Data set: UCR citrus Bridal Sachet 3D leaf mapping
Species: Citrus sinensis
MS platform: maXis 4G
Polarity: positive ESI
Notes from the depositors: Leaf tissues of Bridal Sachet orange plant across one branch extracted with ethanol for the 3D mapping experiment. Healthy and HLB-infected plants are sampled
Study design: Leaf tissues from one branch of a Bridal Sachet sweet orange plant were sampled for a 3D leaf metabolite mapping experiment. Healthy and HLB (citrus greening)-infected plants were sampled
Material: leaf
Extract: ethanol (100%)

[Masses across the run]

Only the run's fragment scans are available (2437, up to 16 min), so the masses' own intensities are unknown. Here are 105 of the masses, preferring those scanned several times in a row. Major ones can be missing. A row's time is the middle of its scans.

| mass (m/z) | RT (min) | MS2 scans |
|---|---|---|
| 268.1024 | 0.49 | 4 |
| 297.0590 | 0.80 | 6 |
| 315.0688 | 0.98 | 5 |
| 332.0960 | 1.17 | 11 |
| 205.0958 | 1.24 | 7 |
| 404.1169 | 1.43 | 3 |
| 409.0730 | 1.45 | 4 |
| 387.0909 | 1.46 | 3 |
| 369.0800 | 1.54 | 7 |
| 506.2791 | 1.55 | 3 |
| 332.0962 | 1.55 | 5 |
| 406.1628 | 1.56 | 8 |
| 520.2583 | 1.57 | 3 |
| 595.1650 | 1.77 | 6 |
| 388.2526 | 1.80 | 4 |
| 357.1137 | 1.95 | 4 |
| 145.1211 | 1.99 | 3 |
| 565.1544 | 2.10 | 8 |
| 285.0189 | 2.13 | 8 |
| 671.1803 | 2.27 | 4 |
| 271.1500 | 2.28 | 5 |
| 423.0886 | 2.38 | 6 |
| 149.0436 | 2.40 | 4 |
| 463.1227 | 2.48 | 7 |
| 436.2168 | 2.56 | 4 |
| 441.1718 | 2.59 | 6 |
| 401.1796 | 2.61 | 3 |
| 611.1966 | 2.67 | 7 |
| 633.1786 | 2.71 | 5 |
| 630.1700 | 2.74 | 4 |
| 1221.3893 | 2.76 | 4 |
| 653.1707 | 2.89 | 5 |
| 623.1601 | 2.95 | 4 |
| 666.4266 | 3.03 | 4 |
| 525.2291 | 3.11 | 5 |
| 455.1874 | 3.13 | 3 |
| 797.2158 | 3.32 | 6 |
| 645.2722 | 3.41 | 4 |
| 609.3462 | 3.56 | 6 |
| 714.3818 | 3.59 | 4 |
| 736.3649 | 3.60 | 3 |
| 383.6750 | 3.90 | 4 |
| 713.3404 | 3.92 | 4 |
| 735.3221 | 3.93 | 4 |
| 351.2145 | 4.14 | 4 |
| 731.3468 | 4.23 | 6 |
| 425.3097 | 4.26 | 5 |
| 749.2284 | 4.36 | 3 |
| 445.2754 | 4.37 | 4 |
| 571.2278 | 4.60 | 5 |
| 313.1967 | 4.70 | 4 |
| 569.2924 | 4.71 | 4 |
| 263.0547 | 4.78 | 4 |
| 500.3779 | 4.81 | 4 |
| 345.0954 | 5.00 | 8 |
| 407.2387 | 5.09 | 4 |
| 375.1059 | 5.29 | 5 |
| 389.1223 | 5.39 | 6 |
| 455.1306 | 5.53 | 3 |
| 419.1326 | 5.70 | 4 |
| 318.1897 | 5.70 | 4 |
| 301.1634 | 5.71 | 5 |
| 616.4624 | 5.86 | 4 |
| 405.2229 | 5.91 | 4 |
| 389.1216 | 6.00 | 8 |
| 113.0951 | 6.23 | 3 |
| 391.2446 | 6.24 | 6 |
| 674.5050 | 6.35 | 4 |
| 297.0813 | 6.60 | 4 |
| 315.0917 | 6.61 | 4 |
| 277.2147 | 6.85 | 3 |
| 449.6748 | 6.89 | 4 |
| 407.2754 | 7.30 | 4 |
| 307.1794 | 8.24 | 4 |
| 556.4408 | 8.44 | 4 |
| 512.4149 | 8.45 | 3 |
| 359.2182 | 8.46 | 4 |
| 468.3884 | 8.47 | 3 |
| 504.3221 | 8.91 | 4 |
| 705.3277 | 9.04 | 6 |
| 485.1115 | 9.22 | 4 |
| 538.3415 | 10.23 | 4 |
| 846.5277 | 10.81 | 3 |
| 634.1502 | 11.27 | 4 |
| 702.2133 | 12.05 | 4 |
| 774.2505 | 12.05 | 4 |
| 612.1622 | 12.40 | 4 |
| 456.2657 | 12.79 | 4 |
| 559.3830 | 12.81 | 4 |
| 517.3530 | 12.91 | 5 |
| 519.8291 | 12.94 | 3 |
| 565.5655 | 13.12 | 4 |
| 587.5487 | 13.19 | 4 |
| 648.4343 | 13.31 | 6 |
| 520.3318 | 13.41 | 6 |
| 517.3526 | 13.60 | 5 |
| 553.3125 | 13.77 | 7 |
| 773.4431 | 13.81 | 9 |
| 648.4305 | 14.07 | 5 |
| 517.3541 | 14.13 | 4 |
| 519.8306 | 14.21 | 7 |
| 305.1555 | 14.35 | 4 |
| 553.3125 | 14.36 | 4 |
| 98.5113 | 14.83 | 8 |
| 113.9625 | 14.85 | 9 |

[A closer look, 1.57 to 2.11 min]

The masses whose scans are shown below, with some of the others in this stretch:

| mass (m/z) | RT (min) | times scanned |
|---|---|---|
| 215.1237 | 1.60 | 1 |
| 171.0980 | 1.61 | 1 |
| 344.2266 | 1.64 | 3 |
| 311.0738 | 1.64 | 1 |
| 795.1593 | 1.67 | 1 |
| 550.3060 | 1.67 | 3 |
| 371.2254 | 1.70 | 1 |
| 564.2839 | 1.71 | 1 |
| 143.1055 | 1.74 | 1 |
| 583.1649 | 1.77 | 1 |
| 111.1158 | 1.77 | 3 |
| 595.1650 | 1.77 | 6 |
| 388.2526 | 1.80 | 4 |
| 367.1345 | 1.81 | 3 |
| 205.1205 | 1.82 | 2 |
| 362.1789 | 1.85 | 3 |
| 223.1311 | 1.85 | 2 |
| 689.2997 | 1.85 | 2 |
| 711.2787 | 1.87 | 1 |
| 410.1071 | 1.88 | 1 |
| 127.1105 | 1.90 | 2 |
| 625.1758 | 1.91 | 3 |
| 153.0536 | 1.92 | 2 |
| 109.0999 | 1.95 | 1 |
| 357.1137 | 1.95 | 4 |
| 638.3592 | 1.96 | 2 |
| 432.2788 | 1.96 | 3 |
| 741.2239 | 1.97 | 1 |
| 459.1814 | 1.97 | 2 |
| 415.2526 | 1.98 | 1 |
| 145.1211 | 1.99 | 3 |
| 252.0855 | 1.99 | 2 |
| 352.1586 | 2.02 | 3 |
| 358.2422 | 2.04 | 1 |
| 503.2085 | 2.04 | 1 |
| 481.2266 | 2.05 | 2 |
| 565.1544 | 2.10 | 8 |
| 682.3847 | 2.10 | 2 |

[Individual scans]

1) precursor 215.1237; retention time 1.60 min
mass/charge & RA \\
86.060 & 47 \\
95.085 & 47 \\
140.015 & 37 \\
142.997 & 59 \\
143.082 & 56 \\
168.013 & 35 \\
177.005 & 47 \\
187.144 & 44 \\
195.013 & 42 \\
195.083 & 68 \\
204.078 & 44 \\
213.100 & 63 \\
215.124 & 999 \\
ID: Tentative composition C9H20NaO4+. Another ion of the same compound would help confirm this.

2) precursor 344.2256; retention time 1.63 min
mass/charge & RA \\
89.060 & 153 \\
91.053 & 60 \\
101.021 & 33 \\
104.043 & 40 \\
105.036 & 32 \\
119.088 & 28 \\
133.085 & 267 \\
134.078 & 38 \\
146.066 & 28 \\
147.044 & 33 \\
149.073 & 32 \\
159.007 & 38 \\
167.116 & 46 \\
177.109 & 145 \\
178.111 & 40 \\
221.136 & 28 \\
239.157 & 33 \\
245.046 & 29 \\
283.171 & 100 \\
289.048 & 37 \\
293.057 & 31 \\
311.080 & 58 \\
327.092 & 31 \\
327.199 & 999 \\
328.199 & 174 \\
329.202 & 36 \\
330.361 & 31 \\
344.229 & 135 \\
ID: Precursor loses NH3 to 327.199. Likely heptaethylene glycol, OCCOCCOCCOCCOCCOCCOCCO (C14H30O8, [M+NH4]+). This scan alone may not settle the call. (p = 0.89).
Structure candidates for C14H30O8 [M+NH4]+, most likely first: 89% heptaethylene glycol, OCCOCCOCCOCCOCCOCCOCCO | 11% other

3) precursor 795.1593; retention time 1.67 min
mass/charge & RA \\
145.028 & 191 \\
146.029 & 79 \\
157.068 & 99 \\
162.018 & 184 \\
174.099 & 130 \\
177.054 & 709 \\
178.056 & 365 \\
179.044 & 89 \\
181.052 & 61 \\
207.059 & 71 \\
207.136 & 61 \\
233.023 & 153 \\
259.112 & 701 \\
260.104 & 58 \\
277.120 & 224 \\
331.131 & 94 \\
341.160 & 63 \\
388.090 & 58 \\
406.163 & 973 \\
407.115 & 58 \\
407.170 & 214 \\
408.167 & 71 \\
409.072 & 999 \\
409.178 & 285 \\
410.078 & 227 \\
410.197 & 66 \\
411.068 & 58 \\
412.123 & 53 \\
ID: Likely O-Feruloylgalactaric acid, COc1cc(C=CC(=O)OC(C(=O)O)C(O)C(O)C(O)C(=O)O)ccc1O (C16H18O11, [2M+Na]+). (p = 0.80) Likely class: Organooxygen compounds. Another ion of the same compound would help confirm this.

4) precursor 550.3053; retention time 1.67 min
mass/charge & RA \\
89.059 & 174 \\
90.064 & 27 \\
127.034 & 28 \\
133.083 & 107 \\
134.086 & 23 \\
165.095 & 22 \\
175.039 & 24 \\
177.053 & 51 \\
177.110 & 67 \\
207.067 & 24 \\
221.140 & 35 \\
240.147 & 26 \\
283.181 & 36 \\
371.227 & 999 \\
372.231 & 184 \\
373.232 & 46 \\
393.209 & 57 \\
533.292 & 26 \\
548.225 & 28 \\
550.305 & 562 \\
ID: Tentative composition C29H44NO9+. This spectrum alone may not be enough to confirm it. (p = 0.60)

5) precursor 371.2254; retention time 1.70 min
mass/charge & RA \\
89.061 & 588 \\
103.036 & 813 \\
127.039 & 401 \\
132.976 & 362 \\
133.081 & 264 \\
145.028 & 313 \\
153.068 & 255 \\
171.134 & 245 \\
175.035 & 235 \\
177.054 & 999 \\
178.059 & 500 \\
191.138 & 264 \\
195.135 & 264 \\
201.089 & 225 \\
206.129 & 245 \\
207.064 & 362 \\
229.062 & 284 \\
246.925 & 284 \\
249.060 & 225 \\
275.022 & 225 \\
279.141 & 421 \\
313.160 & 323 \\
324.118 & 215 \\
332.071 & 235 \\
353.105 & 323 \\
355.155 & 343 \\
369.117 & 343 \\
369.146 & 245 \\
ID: Tentative composition C16H35O9+. This scan alone may not settle the call. Some main peaks are unassigned, so the spectrum may be mixed.

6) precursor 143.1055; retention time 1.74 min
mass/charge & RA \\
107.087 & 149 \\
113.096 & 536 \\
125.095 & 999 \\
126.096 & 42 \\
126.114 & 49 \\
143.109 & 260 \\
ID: Precursor loses H2O to 125.095. C8H15O2+; most likely C8H14O2 as [M+H]+. No structure assigned. This scan alone may not settle the call. (p = 0.84).
Structure candidates for C8H14O2 [M+H]+, most likely first: 28% gamma-Octanolactone, CCCCC1CCC(=O)O1 | 4% 2,5-dimethyl-4-oxohexanal, CC(C=O)CC(=O)C(C)C | 3% 2-ethyl-2-methyloxan-3-one, CCC1(C)OCCCC1=O | 65% other

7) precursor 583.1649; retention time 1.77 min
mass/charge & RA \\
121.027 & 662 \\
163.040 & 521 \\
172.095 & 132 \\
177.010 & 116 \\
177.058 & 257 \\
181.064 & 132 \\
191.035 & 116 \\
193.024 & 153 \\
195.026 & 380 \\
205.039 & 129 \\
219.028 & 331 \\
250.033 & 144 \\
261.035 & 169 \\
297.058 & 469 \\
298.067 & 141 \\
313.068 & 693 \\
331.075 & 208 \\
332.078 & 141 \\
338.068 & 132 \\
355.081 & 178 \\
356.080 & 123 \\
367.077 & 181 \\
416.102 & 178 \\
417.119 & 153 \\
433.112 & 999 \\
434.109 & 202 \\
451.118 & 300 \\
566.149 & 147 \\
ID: Precursor loses C5H8O4 to 451.118. Fragment formulas: 433.112 C21H21O10+, 313.068 C17H13O6+, 121.027 C7H5O2+. Tentative composition C26H31O15+. (p = 0.83)

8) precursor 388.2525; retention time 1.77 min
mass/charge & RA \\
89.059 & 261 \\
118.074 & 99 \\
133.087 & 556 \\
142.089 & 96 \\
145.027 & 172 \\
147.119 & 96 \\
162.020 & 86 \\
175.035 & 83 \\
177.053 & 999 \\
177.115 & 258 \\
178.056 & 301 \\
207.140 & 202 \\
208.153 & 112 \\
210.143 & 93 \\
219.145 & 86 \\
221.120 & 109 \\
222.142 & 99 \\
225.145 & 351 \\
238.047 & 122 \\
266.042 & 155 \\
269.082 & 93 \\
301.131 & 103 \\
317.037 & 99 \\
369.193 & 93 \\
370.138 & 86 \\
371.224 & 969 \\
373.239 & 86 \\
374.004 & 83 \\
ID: Precursor loses NH3 to 371.224. Peaks explained: 371.224 C16H35O9+, 177.053 C10H9O3+, 133.087 C6H13O3+, 89.059 C4H9O2+. Tentative composition C16H38NO9+. (p = 0.52)

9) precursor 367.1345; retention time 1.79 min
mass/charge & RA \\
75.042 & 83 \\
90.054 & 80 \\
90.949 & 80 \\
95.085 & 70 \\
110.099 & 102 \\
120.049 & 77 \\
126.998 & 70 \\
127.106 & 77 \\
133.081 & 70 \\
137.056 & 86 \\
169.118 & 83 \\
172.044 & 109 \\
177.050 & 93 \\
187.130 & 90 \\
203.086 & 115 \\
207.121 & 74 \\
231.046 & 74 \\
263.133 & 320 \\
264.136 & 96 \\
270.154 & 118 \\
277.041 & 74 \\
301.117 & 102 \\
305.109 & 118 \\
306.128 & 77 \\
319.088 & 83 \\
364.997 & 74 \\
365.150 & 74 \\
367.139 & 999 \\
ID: Low-mass fragments fit 90.054 C3H8NO2+.

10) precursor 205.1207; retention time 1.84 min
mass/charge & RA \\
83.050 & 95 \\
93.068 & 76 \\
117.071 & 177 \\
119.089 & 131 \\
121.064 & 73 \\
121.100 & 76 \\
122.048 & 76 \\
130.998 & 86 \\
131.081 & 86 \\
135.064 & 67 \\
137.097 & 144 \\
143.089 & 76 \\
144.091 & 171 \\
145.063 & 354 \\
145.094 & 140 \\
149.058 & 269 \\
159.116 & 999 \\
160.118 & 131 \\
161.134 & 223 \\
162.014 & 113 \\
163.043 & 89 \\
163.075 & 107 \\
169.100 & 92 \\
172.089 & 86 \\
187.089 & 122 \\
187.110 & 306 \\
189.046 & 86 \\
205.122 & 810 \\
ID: Precursor loses H2O to 187.110, CH2O2 to 159.116, C4H8 to 149.058. Assigned ions: 187.110 C13H15O+, 159.116 C12H15+, 149.058 C9H9O2+, 145.063 C10H9O+, 137.097 C9H13O+, 117.071 C9H9+. Tentative composition C13H17O2+. (p = 0.83)

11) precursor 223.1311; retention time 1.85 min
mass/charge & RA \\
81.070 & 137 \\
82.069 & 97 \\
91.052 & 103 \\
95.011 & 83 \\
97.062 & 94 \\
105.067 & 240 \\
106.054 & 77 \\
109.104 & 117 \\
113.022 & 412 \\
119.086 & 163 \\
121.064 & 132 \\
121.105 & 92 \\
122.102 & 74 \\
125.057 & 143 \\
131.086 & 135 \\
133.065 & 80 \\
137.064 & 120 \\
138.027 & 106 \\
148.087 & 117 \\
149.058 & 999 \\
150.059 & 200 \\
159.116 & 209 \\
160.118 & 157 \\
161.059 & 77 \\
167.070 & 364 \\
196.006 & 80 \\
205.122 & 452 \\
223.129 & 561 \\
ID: Ranked ion formulas (unconfirmed): C13H19O3+ 0.80. If C13H19O3+: fragment formulas: 205.122 C13H17O2+, 167.070 C9H11O3+, 159.116 C12H15+, 149.058 C9H9O2+, 119.086 C9H11+, 113.022 C5H5O3+.

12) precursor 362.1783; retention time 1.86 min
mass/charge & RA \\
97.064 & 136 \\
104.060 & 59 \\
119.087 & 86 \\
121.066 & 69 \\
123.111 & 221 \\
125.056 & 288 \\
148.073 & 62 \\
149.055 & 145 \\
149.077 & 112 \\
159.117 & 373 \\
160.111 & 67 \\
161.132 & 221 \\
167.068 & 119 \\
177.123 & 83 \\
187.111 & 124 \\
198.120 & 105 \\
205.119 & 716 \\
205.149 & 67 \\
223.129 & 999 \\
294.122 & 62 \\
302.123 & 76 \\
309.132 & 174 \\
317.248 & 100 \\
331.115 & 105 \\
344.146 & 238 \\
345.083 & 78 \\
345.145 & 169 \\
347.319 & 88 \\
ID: Composition C16H28NO8+; not identified further. This scan alone may not settle the call. Some main peaks are unassigned, so the spectrum may be mixed.

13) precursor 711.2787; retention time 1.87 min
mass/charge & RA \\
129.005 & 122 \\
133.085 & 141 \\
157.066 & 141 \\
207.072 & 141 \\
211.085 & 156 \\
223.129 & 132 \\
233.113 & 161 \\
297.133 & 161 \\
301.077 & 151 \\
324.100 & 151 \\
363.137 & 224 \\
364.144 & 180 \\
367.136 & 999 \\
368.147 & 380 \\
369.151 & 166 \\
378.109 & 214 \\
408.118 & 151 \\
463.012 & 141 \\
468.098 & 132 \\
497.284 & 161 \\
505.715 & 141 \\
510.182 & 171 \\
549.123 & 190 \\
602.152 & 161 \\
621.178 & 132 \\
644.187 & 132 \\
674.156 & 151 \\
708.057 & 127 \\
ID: Composition C32H48NaO16+; not identified further. This scan alone may not settle the call. (p = 0.95)

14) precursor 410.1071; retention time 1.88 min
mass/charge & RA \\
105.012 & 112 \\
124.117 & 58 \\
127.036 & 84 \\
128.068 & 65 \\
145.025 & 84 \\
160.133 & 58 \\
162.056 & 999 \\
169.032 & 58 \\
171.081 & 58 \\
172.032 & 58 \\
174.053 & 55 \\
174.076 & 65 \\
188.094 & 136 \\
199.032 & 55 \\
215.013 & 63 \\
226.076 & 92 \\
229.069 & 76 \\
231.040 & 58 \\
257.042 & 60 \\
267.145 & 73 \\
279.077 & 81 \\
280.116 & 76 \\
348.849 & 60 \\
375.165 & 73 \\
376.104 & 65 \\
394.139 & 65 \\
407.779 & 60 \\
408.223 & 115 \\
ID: C18H20NO10+; most likely C18H19NO10 as [M+H]+. No structure assigned. This scan alone may not settle the call. (p = 0.85)

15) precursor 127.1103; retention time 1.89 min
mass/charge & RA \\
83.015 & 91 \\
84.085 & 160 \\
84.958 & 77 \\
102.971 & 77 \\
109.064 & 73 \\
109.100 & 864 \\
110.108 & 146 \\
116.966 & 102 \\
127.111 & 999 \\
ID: Precursor loses H2O to 109.100. C8H15O+; most likely C8H14O as [M+H]+. No structure assigned. (p = 0.76).
Structure candidates for C8H14O [M+H]+, most likely first: 4% 2-ethenyl-2-methylcyclopentan-1-ol, C=CC1(C)CCCC1O | 4% 2,4,4-trimethylcyclopentan-1-one, CC1CC(C)(C)CC1=O | 4% 2-methyl-6-methylidenecyclohexan-1-ol, C=C1CCCC(C)C1O | 4% 5-methyl-2-methylidenecyclohexan-1-ol, C=C1CCC(C)CC1O | 84% other

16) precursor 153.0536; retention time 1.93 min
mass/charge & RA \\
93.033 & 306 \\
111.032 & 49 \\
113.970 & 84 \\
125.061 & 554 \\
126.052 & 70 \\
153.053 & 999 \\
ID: Precursor loses C2H4O2 to 93.033. Assigned ions: 125.061 C7H9O2+, 93.033 C6H5O+. C8H9O3+; most likely C8H8O3 as [M+H]+. No structure assigned. (p = 0.80)

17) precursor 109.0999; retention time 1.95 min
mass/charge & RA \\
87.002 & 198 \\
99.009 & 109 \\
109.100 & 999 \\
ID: Composition C8H13+; not identified further. This scan alone may not settle the call.

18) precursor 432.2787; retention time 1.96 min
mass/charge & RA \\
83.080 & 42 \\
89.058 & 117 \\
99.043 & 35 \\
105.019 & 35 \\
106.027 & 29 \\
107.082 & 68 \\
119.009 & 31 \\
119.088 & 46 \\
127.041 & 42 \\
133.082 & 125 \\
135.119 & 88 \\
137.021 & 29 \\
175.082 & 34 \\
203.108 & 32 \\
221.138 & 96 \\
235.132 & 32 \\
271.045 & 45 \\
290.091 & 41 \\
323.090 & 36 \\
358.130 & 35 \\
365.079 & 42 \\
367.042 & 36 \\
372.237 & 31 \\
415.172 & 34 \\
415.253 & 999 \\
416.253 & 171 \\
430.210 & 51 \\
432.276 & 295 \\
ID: Precursor loses NH3 to 415.253. Likely Nonaethylene glycol, OCCOCCOCCOCCOCCOCCOCCOCCOCCO (C18H38O10, [M+NH4]+). This scan alone may not settle the call. (p = 0.81).
Structure candidates for C18H38O10 [M+NH4]+, most likely first: 81% Nonaethylene glycol, OCCOCCOCCOCCOCCOCCOCCOCCOCCO | 19% other

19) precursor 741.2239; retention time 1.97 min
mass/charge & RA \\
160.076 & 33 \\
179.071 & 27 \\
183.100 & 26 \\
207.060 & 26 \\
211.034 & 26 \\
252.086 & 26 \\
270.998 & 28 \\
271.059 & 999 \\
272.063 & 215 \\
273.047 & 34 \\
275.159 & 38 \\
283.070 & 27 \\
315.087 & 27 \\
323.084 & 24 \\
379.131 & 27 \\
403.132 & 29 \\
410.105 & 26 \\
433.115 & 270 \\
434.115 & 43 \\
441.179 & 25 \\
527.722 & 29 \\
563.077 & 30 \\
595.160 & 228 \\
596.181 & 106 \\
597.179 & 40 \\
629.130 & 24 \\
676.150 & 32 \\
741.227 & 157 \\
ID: Precursor loses C6H10O4 to 595.160. Peaks explained: 597.179 C27H33O15+, 595.160 C27H31O15+, 271.059 C15H11O5+. C33H41O19+; most likely C33H40O19 as [M+H]+. No structure assigned. (p = 0.82)

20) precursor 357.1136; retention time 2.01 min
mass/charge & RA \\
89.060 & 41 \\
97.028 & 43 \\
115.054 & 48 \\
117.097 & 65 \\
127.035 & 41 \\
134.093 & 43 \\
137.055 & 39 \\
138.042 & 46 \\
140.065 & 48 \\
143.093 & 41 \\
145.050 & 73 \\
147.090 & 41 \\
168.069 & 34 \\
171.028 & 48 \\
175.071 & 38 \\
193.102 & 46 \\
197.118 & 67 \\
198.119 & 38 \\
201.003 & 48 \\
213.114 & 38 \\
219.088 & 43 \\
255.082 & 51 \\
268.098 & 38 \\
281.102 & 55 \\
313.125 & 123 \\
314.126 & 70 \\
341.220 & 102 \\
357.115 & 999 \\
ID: Precursor loses CO2 to 313.125. C14H22NaO9+; most likely C14H22O9 as [M+Na]+. No structure assigned. Another ion of the same compound would help confirm this. (p = 0.86)

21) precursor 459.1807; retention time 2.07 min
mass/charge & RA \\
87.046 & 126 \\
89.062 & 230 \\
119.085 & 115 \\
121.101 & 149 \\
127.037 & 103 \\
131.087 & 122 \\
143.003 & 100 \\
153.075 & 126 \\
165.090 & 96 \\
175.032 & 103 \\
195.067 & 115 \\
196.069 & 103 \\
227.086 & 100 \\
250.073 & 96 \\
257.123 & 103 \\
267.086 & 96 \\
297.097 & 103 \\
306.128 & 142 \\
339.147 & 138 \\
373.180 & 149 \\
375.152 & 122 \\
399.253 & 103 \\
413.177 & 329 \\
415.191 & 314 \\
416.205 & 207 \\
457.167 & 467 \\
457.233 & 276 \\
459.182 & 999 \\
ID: Precursor loses CO2 to 415.191, CH2O2 to 413.177, C3H2O3 to 373.180.

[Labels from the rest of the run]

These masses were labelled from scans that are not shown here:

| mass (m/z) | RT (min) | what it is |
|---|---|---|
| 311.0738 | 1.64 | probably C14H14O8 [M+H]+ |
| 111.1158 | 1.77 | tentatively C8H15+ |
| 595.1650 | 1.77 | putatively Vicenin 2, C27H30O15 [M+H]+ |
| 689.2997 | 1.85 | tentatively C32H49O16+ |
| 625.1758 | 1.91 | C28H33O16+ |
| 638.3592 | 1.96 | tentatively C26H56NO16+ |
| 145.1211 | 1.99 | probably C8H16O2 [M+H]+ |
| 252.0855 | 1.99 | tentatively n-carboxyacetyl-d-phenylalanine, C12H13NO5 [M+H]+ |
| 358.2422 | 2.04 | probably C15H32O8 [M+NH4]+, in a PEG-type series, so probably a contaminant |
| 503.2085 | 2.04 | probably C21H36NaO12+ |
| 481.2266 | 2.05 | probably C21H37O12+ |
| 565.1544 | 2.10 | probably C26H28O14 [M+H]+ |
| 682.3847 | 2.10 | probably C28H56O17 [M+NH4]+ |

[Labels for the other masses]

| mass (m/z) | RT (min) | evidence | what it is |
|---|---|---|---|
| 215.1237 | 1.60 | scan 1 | tentatively C9H20NaO4+ |
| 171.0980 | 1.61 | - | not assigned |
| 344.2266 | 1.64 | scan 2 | likely heptaethylene glycol, C14H30O8 [M+NH4]+, usually a lab contaminant |
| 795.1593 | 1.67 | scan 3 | likely O-Feruloylgalactaric acid, C16H18O11 [2M+Na]+ |
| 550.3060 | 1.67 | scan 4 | tentatively C29H44NO9+, in a PEG-type series, so probably a contaminant |
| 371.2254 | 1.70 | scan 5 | tentatively C16H35O9+ (the spectrum may be mixed) |
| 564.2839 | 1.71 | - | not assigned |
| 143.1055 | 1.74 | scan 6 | probably C8H14O2 [M+H]+ |
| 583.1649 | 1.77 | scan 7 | tentatively C26H31O15+ |
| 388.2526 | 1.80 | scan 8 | tentatively C16H38NO9+ |
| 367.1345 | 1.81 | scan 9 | not assigned |
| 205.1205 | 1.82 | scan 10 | tentatively C13H17O2+ |
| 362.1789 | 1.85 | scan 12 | probably C16H28NO8+ (the spectrum may be mixed) |
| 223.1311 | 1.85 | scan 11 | not assigned |
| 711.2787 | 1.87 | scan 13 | probably C32H48NaO16+ |
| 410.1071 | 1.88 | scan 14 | probably C18H19NO10 [M+H]+ |
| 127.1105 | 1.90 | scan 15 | probably C8H14O [M+H]+ |
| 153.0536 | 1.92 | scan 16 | probably C8H8O3 [M+H]+ |
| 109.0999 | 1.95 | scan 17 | probably C8H13+ |
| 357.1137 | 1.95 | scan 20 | probably C14H22O9 [M+Na]+ |
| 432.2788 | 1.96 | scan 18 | likely Nonaethylene glycol, C18H38O10 [M+NH4]+, usually a lab contaminant |
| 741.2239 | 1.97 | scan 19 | probably C33H40O19 [M+H]+ |
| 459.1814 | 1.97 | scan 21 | not assigned |
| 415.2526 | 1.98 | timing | probably [M+H]+ of the molecule that gives 432.2788 (likely Nonaethylene glycol), usually a lab contaminant |
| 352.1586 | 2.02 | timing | probably [M+NH4]+ of the molecule that gives 357.1137 (C14H22O9) |

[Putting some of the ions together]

- At 1.95 min, 2 masses probably come from one molecule, C14H22O9: 357.1137 [M+Na]+ and 352.1586 [M+NH4]+.
- At 1.96 min, 2 masses probably come from one molecule, likely Nonaethylene glycol (C18H38O10), usually a lab contaminant: 432.2788 [M+NH4]+ and 415.2526 [M+H]+.